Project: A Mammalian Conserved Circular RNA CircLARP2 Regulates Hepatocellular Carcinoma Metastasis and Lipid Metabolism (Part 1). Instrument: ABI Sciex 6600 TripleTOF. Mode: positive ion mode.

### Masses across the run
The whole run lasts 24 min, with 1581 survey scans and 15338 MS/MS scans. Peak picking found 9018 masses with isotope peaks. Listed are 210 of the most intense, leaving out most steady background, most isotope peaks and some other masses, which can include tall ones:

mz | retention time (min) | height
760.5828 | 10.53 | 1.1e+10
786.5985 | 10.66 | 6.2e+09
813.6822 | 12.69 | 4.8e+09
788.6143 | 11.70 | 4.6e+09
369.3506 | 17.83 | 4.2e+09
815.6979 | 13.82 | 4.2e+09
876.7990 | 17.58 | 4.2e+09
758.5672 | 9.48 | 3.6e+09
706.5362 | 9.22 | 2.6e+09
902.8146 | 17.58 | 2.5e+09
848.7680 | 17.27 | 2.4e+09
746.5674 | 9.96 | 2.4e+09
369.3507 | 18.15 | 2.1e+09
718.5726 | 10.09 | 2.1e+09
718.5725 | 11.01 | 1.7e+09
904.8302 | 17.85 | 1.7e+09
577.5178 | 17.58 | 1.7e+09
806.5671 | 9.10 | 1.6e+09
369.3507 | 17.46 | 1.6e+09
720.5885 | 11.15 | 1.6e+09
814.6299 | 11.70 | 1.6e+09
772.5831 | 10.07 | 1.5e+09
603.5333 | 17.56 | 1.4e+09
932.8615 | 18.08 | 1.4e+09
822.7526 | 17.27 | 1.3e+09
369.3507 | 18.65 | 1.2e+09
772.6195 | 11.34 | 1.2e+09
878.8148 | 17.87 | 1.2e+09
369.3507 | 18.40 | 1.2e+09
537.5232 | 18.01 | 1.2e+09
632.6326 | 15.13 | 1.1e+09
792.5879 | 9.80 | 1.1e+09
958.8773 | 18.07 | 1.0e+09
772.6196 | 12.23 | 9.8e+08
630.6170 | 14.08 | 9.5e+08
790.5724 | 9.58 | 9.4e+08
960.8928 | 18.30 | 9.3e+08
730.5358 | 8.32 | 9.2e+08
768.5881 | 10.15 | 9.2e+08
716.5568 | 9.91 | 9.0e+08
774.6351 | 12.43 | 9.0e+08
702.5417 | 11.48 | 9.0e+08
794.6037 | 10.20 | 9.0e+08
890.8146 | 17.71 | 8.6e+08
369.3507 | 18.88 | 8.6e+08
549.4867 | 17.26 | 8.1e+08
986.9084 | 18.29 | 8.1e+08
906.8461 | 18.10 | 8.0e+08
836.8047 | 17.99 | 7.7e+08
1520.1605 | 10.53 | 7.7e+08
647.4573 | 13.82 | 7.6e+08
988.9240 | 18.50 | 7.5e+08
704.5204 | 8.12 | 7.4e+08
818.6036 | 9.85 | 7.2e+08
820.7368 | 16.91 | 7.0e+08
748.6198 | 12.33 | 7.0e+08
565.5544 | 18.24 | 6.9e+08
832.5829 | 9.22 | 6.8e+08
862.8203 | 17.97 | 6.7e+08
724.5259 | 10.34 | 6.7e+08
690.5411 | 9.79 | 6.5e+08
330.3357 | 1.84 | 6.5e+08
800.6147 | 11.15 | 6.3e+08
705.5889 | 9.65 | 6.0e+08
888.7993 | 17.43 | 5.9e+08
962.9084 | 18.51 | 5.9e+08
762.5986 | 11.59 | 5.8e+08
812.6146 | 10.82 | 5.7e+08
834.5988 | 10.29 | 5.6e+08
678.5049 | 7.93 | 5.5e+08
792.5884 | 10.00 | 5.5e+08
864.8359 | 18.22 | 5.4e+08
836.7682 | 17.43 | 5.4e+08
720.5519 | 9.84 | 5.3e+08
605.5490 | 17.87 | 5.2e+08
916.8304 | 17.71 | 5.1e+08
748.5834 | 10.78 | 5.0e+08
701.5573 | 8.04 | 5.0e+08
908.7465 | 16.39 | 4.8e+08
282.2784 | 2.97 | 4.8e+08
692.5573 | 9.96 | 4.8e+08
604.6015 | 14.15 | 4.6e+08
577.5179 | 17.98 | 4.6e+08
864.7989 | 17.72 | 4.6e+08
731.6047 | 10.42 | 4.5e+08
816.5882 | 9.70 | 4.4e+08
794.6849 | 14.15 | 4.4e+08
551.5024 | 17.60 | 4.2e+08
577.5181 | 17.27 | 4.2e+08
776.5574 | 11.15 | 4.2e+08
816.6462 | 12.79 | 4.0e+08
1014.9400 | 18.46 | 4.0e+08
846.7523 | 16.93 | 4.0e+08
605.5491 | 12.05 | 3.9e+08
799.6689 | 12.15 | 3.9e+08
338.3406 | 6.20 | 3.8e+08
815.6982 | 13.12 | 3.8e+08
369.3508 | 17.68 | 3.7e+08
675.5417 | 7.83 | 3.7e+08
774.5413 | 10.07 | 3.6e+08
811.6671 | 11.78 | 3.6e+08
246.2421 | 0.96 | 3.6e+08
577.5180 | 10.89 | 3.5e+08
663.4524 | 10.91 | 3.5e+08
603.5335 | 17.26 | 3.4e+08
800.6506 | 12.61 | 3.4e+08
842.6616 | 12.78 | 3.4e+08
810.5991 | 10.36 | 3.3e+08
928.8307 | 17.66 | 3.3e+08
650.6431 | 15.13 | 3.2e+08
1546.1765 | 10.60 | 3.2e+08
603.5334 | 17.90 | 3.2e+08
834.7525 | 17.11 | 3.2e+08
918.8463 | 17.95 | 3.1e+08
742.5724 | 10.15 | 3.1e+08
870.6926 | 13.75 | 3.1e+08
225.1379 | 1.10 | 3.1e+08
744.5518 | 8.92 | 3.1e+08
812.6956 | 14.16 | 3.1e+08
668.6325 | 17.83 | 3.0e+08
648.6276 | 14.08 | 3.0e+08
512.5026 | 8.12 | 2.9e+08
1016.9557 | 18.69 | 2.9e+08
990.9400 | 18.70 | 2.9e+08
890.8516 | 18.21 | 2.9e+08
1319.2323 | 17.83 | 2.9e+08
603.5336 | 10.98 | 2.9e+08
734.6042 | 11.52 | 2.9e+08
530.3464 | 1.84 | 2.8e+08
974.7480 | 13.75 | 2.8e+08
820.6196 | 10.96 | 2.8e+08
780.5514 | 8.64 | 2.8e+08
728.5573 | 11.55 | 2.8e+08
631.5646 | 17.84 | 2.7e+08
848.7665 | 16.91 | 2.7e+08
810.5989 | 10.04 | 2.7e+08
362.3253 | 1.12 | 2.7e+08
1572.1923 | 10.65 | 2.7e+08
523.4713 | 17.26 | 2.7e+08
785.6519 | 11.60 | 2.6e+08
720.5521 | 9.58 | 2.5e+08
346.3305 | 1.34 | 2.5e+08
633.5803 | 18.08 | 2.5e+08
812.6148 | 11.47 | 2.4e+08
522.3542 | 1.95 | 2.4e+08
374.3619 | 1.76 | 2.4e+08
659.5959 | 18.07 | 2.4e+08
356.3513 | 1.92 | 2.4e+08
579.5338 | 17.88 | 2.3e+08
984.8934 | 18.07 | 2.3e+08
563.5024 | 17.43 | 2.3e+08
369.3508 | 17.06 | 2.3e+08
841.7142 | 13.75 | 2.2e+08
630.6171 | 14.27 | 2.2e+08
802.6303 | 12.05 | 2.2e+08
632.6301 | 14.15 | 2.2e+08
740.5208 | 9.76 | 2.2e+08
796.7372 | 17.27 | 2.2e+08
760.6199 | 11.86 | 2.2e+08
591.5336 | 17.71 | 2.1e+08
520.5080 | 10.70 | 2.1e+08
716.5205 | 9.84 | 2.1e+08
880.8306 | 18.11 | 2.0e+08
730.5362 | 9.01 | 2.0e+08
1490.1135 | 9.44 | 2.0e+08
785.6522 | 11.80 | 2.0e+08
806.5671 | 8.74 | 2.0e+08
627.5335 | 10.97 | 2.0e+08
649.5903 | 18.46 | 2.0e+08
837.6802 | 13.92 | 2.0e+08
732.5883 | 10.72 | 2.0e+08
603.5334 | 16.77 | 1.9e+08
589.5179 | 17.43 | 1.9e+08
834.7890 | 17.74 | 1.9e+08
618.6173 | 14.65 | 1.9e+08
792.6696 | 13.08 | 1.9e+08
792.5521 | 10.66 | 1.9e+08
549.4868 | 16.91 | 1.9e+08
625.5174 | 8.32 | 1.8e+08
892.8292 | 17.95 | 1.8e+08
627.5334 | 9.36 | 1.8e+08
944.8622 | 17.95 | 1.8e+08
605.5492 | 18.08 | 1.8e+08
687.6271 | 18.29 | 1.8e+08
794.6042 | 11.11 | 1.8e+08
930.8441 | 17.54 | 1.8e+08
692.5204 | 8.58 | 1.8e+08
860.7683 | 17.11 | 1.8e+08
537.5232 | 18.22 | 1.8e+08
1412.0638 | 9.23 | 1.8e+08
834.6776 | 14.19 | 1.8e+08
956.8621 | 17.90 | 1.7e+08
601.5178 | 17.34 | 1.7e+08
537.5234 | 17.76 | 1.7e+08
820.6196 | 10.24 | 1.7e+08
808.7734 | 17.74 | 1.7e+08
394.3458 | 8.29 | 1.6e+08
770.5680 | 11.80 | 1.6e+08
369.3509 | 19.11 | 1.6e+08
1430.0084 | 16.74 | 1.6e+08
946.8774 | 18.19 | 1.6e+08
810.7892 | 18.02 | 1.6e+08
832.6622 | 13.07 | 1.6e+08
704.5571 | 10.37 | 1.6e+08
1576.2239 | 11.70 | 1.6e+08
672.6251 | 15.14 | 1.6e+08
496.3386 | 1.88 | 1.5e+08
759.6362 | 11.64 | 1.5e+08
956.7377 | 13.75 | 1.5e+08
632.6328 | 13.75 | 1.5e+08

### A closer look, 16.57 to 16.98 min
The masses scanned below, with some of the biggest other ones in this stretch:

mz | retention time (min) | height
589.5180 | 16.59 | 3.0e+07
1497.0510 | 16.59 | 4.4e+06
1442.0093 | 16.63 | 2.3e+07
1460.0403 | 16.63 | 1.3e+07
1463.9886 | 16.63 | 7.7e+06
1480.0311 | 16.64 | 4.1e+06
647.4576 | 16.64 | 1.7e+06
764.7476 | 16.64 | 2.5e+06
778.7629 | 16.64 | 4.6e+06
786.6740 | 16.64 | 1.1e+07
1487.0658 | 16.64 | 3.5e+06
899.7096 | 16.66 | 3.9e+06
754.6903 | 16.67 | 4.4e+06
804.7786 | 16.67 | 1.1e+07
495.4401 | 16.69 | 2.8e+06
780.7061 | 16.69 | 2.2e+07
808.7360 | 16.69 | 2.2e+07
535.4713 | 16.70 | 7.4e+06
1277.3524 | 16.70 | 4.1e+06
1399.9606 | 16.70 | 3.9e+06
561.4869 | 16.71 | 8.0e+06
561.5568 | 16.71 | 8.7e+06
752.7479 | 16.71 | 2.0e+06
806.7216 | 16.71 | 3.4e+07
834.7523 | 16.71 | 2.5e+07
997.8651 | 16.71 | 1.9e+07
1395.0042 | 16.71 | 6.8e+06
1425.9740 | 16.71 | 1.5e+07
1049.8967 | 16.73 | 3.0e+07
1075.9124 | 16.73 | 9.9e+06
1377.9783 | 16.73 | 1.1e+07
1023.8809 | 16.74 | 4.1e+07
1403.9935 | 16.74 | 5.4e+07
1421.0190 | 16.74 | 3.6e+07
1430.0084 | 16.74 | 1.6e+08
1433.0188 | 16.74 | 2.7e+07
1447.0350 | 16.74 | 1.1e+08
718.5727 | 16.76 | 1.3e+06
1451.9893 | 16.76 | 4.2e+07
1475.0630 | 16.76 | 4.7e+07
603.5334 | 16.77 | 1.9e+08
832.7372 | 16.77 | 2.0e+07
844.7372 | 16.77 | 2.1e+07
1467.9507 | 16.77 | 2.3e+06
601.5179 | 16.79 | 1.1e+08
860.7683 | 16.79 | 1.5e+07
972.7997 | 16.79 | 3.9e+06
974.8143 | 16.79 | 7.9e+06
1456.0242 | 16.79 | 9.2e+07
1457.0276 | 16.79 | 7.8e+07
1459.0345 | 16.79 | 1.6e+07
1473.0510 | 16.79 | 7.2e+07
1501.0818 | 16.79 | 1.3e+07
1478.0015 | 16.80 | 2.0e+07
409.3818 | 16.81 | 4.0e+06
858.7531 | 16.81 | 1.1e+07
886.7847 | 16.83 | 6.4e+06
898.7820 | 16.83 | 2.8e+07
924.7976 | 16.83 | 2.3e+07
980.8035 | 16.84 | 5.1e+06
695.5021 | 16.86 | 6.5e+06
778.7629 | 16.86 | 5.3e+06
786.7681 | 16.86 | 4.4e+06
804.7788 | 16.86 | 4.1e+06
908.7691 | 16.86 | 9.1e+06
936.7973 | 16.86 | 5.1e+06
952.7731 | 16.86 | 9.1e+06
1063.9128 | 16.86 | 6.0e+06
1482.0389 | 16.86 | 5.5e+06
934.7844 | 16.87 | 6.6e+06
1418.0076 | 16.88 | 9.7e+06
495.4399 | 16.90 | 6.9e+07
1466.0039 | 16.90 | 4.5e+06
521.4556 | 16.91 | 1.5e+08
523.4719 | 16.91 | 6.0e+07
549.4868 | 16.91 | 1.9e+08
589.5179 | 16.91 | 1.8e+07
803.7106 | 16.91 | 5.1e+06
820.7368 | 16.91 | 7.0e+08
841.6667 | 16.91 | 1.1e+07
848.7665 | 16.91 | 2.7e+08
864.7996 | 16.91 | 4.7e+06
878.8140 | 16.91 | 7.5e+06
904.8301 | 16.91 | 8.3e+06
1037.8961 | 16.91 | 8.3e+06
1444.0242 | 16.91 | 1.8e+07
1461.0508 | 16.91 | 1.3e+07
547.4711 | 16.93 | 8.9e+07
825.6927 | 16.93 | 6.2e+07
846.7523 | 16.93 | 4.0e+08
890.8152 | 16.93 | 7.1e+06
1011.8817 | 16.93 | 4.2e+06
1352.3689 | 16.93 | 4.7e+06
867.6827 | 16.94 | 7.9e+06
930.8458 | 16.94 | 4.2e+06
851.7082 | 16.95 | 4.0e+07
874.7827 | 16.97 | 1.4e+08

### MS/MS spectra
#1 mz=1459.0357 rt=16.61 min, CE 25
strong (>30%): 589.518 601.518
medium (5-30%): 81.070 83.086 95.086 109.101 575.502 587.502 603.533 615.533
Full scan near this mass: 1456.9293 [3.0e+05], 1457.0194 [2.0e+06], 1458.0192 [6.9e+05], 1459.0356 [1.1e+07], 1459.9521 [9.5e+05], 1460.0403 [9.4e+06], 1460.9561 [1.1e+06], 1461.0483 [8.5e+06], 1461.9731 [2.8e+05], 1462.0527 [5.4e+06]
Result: Fragments with one fitting formula: 109.101 C8H13+, 95.086 C7H11+, 83.086 C6H11+, 81.070 C6H9+.

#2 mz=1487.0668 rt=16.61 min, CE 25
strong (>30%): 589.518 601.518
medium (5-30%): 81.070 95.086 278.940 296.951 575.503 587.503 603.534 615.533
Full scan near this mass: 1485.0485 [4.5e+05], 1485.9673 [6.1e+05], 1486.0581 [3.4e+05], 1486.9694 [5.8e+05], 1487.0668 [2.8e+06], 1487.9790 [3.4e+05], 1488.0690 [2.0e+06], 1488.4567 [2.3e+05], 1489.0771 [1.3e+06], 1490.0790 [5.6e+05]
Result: Fragments with one fitting formula: 95.086 C7H11+, 81.070 C6H9+.

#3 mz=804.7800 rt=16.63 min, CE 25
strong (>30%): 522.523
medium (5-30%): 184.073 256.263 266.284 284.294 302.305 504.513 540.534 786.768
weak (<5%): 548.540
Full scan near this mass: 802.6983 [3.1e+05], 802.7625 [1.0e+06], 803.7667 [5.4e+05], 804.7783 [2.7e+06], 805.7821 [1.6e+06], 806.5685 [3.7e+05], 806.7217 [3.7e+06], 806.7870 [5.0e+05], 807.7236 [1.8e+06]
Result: Likely formula C52H101NO4 ([M+H]+, ion C52H102NO4+). (p = 0.71) Class: Sphingolipids.

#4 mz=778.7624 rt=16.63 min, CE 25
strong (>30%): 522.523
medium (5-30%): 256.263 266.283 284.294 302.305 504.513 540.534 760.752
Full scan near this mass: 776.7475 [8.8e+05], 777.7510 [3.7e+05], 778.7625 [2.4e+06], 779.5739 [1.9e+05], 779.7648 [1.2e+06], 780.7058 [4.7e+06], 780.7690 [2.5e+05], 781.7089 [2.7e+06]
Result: Likely formula C50H99NO4 ([M+H]+, ion C50H100NO4+). (p = 0.83). Class: Fatty Acyls.
Chance of each structure for C50H99NO4 [M+H]+:
  CCCCCCCCCCCCCCCC(=O)NC(COC(=O)CCCCCCCCCCCCCCC)C(O)CCCCCCCCCCCCCCC (in silico): 0.20
  other: 0.80

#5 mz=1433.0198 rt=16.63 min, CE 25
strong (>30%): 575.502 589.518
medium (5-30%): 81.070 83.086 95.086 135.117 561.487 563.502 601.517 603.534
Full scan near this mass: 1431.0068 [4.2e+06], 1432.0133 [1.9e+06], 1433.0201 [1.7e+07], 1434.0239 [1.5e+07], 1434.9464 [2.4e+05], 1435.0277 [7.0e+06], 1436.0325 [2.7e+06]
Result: Fragments with one fitting formula: 135.117 C10H15+, 95.086 C7H11+, 83.086 C6H11+, 81.070 C6H9+.

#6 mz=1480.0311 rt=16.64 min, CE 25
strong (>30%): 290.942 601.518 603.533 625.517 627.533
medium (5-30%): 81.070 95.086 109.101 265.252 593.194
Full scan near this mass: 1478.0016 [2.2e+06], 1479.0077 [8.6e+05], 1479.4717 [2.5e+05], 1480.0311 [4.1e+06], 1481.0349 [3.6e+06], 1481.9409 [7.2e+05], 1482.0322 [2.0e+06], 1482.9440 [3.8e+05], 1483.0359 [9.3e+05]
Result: Fragments with one fitting formula: 109.101 C8H13+, 95.086 C7H11+, 81.070 C6H9+.

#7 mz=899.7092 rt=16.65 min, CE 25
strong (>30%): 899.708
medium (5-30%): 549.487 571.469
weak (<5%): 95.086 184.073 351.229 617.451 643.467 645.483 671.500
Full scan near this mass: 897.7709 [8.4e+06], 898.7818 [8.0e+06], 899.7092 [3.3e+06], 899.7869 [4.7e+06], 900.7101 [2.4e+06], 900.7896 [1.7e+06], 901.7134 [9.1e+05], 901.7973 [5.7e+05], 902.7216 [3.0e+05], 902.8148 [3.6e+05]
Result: Fragments with one fitting formula: 95.086 C7H11+. The spectrum may be mixed.

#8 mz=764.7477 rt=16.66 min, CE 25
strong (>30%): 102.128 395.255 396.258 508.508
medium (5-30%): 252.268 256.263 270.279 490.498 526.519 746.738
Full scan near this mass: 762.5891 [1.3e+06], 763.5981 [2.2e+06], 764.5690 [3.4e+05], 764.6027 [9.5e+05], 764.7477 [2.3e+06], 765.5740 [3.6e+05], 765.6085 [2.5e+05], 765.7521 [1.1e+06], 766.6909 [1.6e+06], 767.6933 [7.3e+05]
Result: A weak lead: Cer 49:1;O3, C49H97NO4, [M+H]+. (p = 0.51)

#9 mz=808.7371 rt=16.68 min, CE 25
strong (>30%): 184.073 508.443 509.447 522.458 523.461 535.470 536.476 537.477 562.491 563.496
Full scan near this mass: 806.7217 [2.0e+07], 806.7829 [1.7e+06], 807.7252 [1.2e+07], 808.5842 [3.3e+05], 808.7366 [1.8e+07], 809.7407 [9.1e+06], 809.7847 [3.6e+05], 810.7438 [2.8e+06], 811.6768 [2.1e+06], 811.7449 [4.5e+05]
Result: Not annotated.

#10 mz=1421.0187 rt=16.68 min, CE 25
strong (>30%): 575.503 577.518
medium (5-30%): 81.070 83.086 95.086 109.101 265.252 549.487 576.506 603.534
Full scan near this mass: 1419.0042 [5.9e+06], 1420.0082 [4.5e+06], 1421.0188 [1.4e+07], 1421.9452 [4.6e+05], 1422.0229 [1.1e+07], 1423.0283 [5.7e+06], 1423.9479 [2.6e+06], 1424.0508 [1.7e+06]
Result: Composition C77H148NO17P2+; not identified further. Some main peaks are unassigned, so the spectrum may be mixed.

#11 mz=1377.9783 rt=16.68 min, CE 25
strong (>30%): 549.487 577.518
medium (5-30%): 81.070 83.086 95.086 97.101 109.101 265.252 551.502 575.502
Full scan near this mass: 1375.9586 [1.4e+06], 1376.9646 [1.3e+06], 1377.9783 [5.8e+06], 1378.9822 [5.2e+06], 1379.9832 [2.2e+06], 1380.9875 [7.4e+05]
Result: Best ion formula, uncertain: C75H143O17P2+. Some main peaks are unassigned, so the spectrum may be mixed.

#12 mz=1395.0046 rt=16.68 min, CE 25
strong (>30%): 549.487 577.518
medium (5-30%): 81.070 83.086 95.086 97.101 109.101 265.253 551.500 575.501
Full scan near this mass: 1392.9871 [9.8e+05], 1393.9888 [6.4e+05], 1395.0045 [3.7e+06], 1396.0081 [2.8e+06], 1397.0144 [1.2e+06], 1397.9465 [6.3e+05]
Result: Appears at about the same time as scan 11, and the two masses fit one molecule, C75H142O17P2, as [M+H]+ there and [M+NH4]+ here. The ion is then C75H146NO17P2+.

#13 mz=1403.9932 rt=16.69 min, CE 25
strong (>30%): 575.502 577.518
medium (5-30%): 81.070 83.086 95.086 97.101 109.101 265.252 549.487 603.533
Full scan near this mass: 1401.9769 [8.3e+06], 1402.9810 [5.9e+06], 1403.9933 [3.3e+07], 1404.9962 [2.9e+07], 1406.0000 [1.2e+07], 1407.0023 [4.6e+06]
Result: Elutes with scan 10, and the two masses fit one molecule, C77H144O17P2, as [M+NH4]+ there and [M+H]+ here. The ion is then C77H145O17P2+.

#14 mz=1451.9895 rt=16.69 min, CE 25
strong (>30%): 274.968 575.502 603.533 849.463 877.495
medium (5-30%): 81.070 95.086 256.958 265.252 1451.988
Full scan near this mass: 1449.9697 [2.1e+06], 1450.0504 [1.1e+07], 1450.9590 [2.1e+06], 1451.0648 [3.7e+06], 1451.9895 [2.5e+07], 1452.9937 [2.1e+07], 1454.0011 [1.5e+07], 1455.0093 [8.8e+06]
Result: Best ion formula, uncertain: C79H146NaO17P2+. Some main peaks are unassigned, so the spectrum may be mixed.

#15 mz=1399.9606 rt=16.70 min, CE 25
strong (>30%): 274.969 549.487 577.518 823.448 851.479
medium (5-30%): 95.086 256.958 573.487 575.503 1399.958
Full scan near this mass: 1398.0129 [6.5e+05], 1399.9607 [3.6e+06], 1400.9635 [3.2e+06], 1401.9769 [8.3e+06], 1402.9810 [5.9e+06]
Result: Appears at about the same time as scan 11, and together they fit one molecule, C75H142O17P2, as [M+H]+ there and [M+Na]+ here. Without that clue: Best ion formula, uncertain: C77H141O17P2+. This spectrum alone may not be enough to confirm it. Some main peaks are unassigned, so the spectrum may be mixed.

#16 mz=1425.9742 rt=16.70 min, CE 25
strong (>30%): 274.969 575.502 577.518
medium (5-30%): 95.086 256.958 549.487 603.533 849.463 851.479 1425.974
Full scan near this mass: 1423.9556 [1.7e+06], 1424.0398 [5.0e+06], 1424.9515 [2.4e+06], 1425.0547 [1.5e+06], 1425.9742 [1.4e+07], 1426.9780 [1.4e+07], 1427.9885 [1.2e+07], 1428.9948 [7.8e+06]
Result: Comes out with scan 10, and the two masses fit one molecule, C77H144O17P2, as [M+NH4]+ there and [M+Na]+ here. The ion is then C77H144NaO17P2+.

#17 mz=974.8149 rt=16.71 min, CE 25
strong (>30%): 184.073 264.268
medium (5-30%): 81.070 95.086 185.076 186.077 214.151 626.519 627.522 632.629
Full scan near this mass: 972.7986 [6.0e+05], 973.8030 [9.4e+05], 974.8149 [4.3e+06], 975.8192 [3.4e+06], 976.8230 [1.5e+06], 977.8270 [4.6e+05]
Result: Fragments with one fitting formula: 95.086 C7H11+, 81.070 C6H9+.

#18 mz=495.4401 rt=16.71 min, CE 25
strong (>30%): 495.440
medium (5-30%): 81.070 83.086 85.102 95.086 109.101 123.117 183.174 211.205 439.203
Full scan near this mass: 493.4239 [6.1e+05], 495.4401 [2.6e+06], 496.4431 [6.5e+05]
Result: Best ion formula, uncertain: C31H59O4+.

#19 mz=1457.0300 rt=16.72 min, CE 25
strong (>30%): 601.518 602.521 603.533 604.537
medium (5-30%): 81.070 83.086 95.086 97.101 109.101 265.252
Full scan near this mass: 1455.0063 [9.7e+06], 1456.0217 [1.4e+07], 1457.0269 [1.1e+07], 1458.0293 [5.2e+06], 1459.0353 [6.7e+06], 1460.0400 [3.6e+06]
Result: Composition C81H149O17P2+; not identified further. The selected precursor is its M+1 isotope peak.

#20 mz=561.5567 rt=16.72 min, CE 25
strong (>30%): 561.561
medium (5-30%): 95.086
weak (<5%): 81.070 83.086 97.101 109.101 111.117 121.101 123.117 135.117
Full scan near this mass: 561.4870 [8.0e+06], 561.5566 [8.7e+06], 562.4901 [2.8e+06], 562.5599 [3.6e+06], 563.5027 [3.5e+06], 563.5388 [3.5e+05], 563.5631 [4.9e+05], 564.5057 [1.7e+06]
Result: Tentative formulas, best first: C36H74NaO2+, score 0.13. Fragments with one fitting formula: 135.117 C10H15+, 121.101 C9H13+, 95.086 C7H11+, 83.086 C6H11+, 81.070 C6H9+.

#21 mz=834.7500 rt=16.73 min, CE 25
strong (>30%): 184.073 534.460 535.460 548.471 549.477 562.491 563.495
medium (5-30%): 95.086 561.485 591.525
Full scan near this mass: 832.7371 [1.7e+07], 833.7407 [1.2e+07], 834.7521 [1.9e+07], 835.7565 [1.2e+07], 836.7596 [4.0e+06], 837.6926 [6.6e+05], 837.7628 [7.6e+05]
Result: Fragments with one fitting formula: 95.086 C7H11+.

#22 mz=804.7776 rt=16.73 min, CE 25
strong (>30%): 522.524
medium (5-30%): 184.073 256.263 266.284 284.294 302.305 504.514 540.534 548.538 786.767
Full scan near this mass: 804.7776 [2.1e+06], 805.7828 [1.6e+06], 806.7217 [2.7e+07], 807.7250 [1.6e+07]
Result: Likely formula C52H101NO4 ([M+H]+, ion C52H102NO4+). (p = 0.70) Class: Sphingolipids.

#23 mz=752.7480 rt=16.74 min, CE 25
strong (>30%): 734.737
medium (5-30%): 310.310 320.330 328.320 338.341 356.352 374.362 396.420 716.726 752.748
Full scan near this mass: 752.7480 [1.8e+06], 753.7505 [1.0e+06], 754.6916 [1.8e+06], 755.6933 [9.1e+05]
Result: A weak lead: Cer 48:0;O3, C48H97NO4, [M+H]+. (p = 0.60)

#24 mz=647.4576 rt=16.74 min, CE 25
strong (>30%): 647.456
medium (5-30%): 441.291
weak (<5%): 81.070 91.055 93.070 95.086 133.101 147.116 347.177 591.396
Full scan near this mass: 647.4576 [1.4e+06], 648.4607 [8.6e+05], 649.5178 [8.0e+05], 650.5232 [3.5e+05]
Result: Likely formula C42H63O3P ([M+H]+, ion C42H64O3P+). (p = 0.89). Class: Benzene and substituted derivatives. This scan alone may not settle the call.
Chance of each structure for C42H63O3P [M+H]+:
  Irgafos 168, CC(C)(C)c1ccc(OP(Oc2ccc(C(C)(C)C)cc2C(C)(C)C)Oc2ccc(C(C)(C)C)cc2C(C)(C)C)c(C(C)(C)C)c1: 0.38
  tris(3,5-ditert-butylphenyl) phosphite, CC(C)(C)c1cc(OP(Oc2cc(C(C)(C)C)cc(C(C)(C)C)c2)Oc2cc(C(C)(C)C)cc(C(C)(C)C)c2)cc(C(C)(C)C)c1: 0.03
  other: 0.59

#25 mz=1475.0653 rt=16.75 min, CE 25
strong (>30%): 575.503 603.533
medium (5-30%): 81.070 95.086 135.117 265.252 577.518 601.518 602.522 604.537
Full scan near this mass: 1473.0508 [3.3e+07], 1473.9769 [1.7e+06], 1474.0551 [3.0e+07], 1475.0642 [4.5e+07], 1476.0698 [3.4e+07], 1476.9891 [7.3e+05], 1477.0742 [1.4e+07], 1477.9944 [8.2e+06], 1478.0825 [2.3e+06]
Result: Composition C81H154NO17P2+; not identified further. Some main peaks are unassigned, so the spectrum may be mixed.

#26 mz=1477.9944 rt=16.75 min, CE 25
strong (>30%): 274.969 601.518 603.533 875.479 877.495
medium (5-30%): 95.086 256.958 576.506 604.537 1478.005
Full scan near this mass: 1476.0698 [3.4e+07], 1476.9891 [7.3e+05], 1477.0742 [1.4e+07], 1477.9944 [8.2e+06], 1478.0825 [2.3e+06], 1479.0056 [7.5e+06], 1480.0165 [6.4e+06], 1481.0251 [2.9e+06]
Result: Best ion formula, uncertain: C81H146NaO17P2+. The selected precursor is its M+2 isotope peak.

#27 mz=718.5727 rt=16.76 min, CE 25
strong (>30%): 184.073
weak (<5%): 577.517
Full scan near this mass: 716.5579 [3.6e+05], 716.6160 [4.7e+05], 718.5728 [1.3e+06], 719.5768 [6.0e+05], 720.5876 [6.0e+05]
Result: Likely formula C40H80NO7P ([M+H]+, ion C40H81NO7P+). (p = 0.96) Class: Glycerophospholipids.

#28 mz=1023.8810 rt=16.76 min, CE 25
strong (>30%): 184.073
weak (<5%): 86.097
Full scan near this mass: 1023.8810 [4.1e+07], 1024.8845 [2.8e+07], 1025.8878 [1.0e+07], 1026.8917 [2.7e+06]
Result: Tentatively CCCCCCCCC=CCCCCCC(=O)NC(COP(=O)([O-])OCC[N+](C)(C)C)C(C=CCCCCCCCCCCC)OC(=O)CCCCCCCCCCCCCCCCCCCCCCC or a related isomer (C61H119N2O7P, [M+H]+). (p = 0.51)

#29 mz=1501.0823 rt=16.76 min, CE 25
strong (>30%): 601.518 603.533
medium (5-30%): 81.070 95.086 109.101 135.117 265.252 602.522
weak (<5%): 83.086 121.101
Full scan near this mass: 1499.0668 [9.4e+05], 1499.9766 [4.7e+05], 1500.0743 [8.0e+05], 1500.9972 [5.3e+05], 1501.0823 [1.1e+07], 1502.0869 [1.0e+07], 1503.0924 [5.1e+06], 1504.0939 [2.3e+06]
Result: Best ion formula, uncertain: C83H156NO17P2+. Some main peaks are unassigned, so the spectrum may be mixed.

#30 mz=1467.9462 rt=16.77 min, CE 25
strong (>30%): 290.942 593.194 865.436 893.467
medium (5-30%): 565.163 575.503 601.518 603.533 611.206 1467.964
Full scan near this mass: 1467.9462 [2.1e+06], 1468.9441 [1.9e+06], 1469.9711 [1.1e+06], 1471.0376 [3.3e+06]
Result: No annotation.

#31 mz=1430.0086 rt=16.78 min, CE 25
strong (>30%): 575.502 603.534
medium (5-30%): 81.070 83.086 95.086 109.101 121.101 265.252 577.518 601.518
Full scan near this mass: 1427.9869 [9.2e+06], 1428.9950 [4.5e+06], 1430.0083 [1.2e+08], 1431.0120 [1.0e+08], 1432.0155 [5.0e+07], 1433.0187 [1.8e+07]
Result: Appears at about the same time as scan 14, and the two masses fit one molecule, C79H146O17P2, as [M+Na]+ there and [M+H]+ here. So this ion is probably C79H147O17P2+.

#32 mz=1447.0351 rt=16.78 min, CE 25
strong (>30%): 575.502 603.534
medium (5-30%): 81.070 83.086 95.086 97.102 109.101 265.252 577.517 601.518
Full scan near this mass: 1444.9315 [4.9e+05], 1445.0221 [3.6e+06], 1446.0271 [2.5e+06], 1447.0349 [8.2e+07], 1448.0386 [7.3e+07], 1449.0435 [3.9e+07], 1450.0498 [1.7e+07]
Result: Appears at about the same time as scan 14, and together they fit one molecule, C79H146O17P2, as [M+Na]+ there and [M+NH4]+ here. The ion is then C79H150NO17P2+.

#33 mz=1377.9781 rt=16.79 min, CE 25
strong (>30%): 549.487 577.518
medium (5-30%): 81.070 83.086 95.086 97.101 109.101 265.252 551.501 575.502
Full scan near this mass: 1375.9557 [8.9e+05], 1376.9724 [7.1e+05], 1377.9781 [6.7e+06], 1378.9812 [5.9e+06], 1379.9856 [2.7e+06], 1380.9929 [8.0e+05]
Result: Best ion formula, uncertain: C75H143O17P2+. Some main peaks are unassigned, so the spectrum may be mixed.

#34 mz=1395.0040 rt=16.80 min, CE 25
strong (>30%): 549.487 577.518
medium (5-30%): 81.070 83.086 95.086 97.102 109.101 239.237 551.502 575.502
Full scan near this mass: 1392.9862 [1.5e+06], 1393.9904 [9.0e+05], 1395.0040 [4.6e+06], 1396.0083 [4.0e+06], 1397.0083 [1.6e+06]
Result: Comes out with scan 11, and together they fit one molecule, C75H142O17P2, as [M+H]+ there and [M+NH4]+ here. That would make the ion C75H146NO17P2+.

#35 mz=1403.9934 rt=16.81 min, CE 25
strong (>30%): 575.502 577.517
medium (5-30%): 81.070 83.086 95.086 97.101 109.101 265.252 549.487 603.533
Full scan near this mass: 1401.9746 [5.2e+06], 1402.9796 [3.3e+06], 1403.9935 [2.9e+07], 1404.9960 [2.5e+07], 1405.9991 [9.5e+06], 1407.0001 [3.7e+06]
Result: Appears at about the same time as scan 10, and the two masses fit one molecule, C77H144O17P2, as [M+NH4]+ there and [M+H]+ here. So this ion is probably C77H145O17P2+.

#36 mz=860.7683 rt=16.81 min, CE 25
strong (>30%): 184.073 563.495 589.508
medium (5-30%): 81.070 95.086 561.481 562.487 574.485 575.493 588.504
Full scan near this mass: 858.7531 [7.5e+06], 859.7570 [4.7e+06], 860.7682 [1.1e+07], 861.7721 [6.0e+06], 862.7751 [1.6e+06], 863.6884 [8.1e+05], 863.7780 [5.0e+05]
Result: Fragments with one fitting formula: 95.086 C7H11+, 81.070 C6H9+.

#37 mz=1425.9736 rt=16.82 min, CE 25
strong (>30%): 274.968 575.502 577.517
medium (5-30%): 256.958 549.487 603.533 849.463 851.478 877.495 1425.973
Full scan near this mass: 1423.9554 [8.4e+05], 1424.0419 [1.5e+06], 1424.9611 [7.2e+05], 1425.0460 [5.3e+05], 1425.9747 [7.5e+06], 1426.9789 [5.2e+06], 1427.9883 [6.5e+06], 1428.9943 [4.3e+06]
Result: Comes out with scan 10, and together they fit one molecule, C77H144O17P2, as [M+NH4]+ there and [M+Na]+ here. The ion is then C77H144NaO17P2+.

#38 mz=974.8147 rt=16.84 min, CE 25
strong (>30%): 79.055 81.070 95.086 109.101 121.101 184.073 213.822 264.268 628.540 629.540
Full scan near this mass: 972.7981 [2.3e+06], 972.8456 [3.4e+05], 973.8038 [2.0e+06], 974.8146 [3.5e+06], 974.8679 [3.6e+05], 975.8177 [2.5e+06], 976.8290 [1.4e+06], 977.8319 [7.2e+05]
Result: Fragments with one fitting formula: 121.101 C9H13+, 109.101 C8H13+, 95.086 C7H11+, 81.070 C6H9+, 79.055 C6H7+.

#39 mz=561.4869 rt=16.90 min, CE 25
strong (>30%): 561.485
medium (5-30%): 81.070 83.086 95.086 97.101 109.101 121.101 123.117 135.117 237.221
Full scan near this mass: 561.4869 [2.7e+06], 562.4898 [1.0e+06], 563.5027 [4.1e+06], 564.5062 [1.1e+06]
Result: C18H32O2, [2M+H]+: FA 18:2 or an isomer (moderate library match). (fatty acid)

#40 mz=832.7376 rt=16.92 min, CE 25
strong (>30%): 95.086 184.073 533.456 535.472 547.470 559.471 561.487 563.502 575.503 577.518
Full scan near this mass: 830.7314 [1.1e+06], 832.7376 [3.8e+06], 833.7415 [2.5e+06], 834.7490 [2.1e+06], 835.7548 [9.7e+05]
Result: triacylglycerol; TG 49:3; C52H94O6; [M+NH4]+. Sum composition; the individual chains are not resolved.

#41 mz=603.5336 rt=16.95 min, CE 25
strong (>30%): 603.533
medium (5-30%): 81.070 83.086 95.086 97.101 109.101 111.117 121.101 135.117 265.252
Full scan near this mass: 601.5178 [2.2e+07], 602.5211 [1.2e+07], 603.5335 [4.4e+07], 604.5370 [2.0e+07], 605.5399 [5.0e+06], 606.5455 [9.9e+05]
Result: Composition C39H71O4+; not identified further. (p = 1.00) Class: Glycerolipids.

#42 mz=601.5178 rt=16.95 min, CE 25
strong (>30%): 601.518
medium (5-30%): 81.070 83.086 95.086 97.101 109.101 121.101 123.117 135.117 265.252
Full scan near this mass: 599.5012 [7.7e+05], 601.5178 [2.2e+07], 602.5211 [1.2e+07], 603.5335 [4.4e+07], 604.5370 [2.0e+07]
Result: Composition C39H69O4+; not identified further. (p = 1.00) Class: Glycerolipids.

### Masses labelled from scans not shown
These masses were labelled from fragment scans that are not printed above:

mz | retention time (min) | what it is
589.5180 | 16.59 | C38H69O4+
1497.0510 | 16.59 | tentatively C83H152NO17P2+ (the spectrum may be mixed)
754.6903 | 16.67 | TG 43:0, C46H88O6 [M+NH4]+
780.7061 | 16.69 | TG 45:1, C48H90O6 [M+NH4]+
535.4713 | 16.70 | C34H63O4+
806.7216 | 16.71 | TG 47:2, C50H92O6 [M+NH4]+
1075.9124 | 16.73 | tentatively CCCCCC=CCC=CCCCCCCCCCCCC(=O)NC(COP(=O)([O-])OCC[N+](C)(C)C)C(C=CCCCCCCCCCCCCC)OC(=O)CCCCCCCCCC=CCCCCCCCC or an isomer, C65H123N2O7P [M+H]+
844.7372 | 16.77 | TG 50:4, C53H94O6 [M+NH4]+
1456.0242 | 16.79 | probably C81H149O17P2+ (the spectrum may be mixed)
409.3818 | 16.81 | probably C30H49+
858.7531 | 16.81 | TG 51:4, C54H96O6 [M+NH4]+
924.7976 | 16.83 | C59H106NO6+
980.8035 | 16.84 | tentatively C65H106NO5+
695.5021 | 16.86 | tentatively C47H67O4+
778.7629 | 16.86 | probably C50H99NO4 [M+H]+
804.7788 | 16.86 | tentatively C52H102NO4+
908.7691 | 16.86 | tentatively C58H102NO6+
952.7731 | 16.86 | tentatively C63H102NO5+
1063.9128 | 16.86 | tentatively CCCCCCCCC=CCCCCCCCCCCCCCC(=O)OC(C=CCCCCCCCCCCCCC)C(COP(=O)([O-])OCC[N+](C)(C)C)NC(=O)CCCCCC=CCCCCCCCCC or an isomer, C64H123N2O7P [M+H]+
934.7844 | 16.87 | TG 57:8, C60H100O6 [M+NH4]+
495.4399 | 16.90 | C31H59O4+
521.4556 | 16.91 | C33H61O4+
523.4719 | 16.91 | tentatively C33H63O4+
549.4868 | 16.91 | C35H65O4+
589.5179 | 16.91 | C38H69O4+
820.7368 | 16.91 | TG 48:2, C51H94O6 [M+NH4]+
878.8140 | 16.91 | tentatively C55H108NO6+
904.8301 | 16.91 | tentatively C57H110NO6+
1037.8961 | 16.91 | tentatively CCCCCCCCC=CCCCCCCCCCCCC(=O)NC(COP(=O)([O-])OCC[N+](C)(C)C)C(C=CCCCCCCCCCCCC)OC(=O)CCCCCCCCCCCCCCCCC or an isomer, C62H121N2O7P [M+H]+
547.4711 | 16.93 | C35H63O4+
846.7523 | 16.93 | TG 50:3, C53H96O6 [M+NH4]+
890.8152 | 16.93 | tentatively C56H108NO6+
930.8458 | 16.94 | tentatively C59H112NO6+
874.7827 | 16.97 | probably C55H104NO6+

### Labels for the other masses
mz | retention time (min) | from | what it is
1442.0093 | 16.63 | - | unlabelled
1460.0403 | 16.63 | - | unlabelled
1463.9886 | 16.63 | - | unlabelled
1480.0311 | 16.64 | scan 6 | unlabelled
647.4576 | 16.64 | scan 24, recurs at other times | probably C42H63O3P [M+H]+ (perhaps background, or a peak's tail)
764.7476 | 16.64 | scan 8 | tentatively Cer 49:1;O3, C49H97NO4 [M+H]+
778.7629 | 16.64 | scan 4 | probably C50H99NO4 [M+H]+
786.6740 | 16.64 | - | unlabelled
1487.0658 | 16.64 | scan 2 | unlabelled
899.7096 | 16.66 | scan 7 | unlabelled
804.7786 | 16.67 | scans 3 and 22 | probably C52H101NO4 [M+H]+
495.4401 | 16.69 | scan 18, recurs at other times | tentatively C31H59O4+ (perhaps background, or a peak's tail)
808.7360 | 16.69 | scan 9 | unlabelled
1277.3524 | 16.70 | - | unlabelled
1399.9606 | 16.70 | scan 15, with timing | tentatively C77H141O17P2+ (the spectrum may be mixed), though it may just be [M+Na]+ of the molecule that gives 1377.9783 (tentatively C75H142O17P2)
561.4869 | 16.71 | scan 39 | tentatively FA 18:2 or an isomer, C18H32O2 [2M+H]+
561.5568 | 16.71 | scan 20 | unlabelled
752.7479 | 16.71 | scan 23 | tentatively Cer 48:0;O3, C48H97NO4 [M+H]+
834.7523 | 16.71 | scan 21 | unlabelled
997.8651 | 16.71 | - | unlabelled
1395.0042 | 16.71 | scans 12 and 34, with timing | probably [M+NH4]+ of the molecule that gives 1377.9783 (tentatively C75H142O17P2)
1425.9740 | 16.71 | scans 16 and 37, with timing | probably [M+Na]+ of the molecule that gives 1403.9935 (C77H144O17P2)
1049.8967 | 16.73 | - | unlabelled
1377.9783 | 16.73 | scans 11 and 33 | tentatively C75H143O17P2+ (the spectrum may be mixed), which with 1395.0042 fits [M+H]+ of C75H142O17P2
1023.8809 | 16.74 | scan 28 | tentatively CCCCCCCCC=CCCCCCC(=O)NC(COP(=O)([O-])OCC[N+](C)(C)C)C(C=CCCCCCCCCCCC)OC(=O)CCCCCCCCCCCCCCCCCCCCCCC or an isomer, C61H119N2O7P [M+H]+
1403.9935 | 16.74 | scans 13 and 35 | probably C77H145O17P2+ (the spectrum may be mixed), which with 1425.9740 and 1421.0190 fits [M+H]+ of C77H144O17P2
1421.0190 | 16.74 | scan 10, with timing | probably [M+NH4]+ of the molecule that gives 1403.9935 (C77H144O17P2)
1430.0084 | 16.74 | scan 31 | probably C79H147O17P2+ (the spectrum may be mixed), which with 1451.9893 and 1447.0350 fits [M+H]+ of C79H146O17P2
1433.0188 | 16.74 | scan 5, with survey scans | probably an isotope peak of 1430.0084
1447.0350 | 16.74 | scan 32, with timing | probably [M+NH4]+ of the molecule that gives 1430.0084 (C79H146O17P2)
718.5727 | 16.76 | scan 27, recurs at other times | probably C40H80NO7P [M+H]+ (perhaps background, or a peak's tail)
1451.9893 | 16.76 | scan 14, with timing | probably [M+Na]+ of the molecule that gives 1430.0084 (C79H146O17P2)
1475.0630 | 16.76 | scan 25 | probably C81H154NO17P2+ (the spectrum may be mixed)
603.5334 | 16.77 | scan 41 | C39H71O4+
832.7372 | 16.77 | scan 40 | TG 49:3, C52H94O6 [M+NH4]+
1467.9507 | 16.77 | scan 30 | unlabelled
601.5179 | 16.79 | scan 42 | C39H69O4+
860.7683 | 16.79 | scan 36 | unlabelled
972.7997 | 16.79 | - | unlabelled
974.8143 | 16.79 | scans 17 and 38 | unlabelled
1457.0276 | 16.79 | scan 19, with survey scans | probably an isotope peak of 1456.0242
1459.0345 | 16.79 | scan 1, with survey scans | probably an isotope peak of 1456.0242
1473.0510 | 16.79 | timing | probably [M+NH4]+ of the molecule that gives 1456.0242 (C81H148O17P2)
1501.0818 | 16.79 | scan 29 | tentatively C83H156NO17P2+ (the spectrum may be mixed)
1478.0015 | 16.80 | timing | probably [M+Na]+ of the molecule that gives 1456.0242 (C81H148O17P2)
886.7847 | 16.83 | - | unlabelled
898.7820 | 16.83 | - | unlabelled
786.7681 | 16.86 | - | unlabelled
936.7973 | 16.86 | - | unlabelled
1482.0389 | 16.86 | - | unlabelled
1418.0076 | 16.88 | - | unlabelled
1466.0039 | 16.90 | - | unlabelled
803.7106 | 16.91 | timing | probably [M+H]+ of the molecule that gives 820.7368 (TG 48:2)
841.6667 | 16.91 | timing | probably [M+K]+ of the molecule that gives 820.7368 (TG 48:2)
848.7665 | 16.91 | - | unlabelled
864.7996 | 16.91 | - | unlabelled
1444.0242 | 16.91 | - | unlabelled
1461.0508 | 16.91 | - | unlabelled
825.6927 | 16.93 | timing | probably [M+Na]+ of the molecule that gives 820.7368 (TG 48:2)
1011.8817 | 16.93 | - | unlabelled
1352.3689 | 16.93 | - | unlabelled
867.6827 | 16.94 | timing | probably [M+K]+ of the molecule that gives 846.7523 (TG 50:3)
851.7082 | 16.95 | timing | probably [M+Na]+ of the molecule that gives 846.7523 (TG 50:3)

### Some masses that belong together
- At 16.73 min, 2 masses probably come from one molecule, C75H142O17P2: 1377.9783 [M+H]+ and 1395.0042 [M+NH4]+.
- At 16.74 min, 3 masses probably come from one molecule, C79H146O17P2: 1430.0084 [M+H]+, 1451.9893 [M+Na]+ and 1447.0350 [M+NH4]+.
- At 16.74 min, 3 masses probably come from one molecule, C77H144O17P2: 1403.9935 [M+H]+, 1425.9740 [M+Na]+ and 1421.0190 [M+NH4]+.
- At 16.79 min, 3 masses probably come from one molecule, C81H148O17P2: 1456.0242 [M+H]+, 1478.0015 [M+Na]+ and 1473.0510 [M+NH4]+.
- At 16.91 min, 4 masses probably come from one molecule, TG 48:2 (C51H94O6): 820.7368 [M+NH4]+, 803.7106 [M+H]+, 825.6927 [M+Na]+ and 841.6667 [M+K]+.
- At 16.93 min, 3 masses probably come from one molecule, TG 50:3 (C53H96O6): 846.7523 [M+NH4]+, 851.7082 [M+Na]+ and 867.6827 [M+K]+.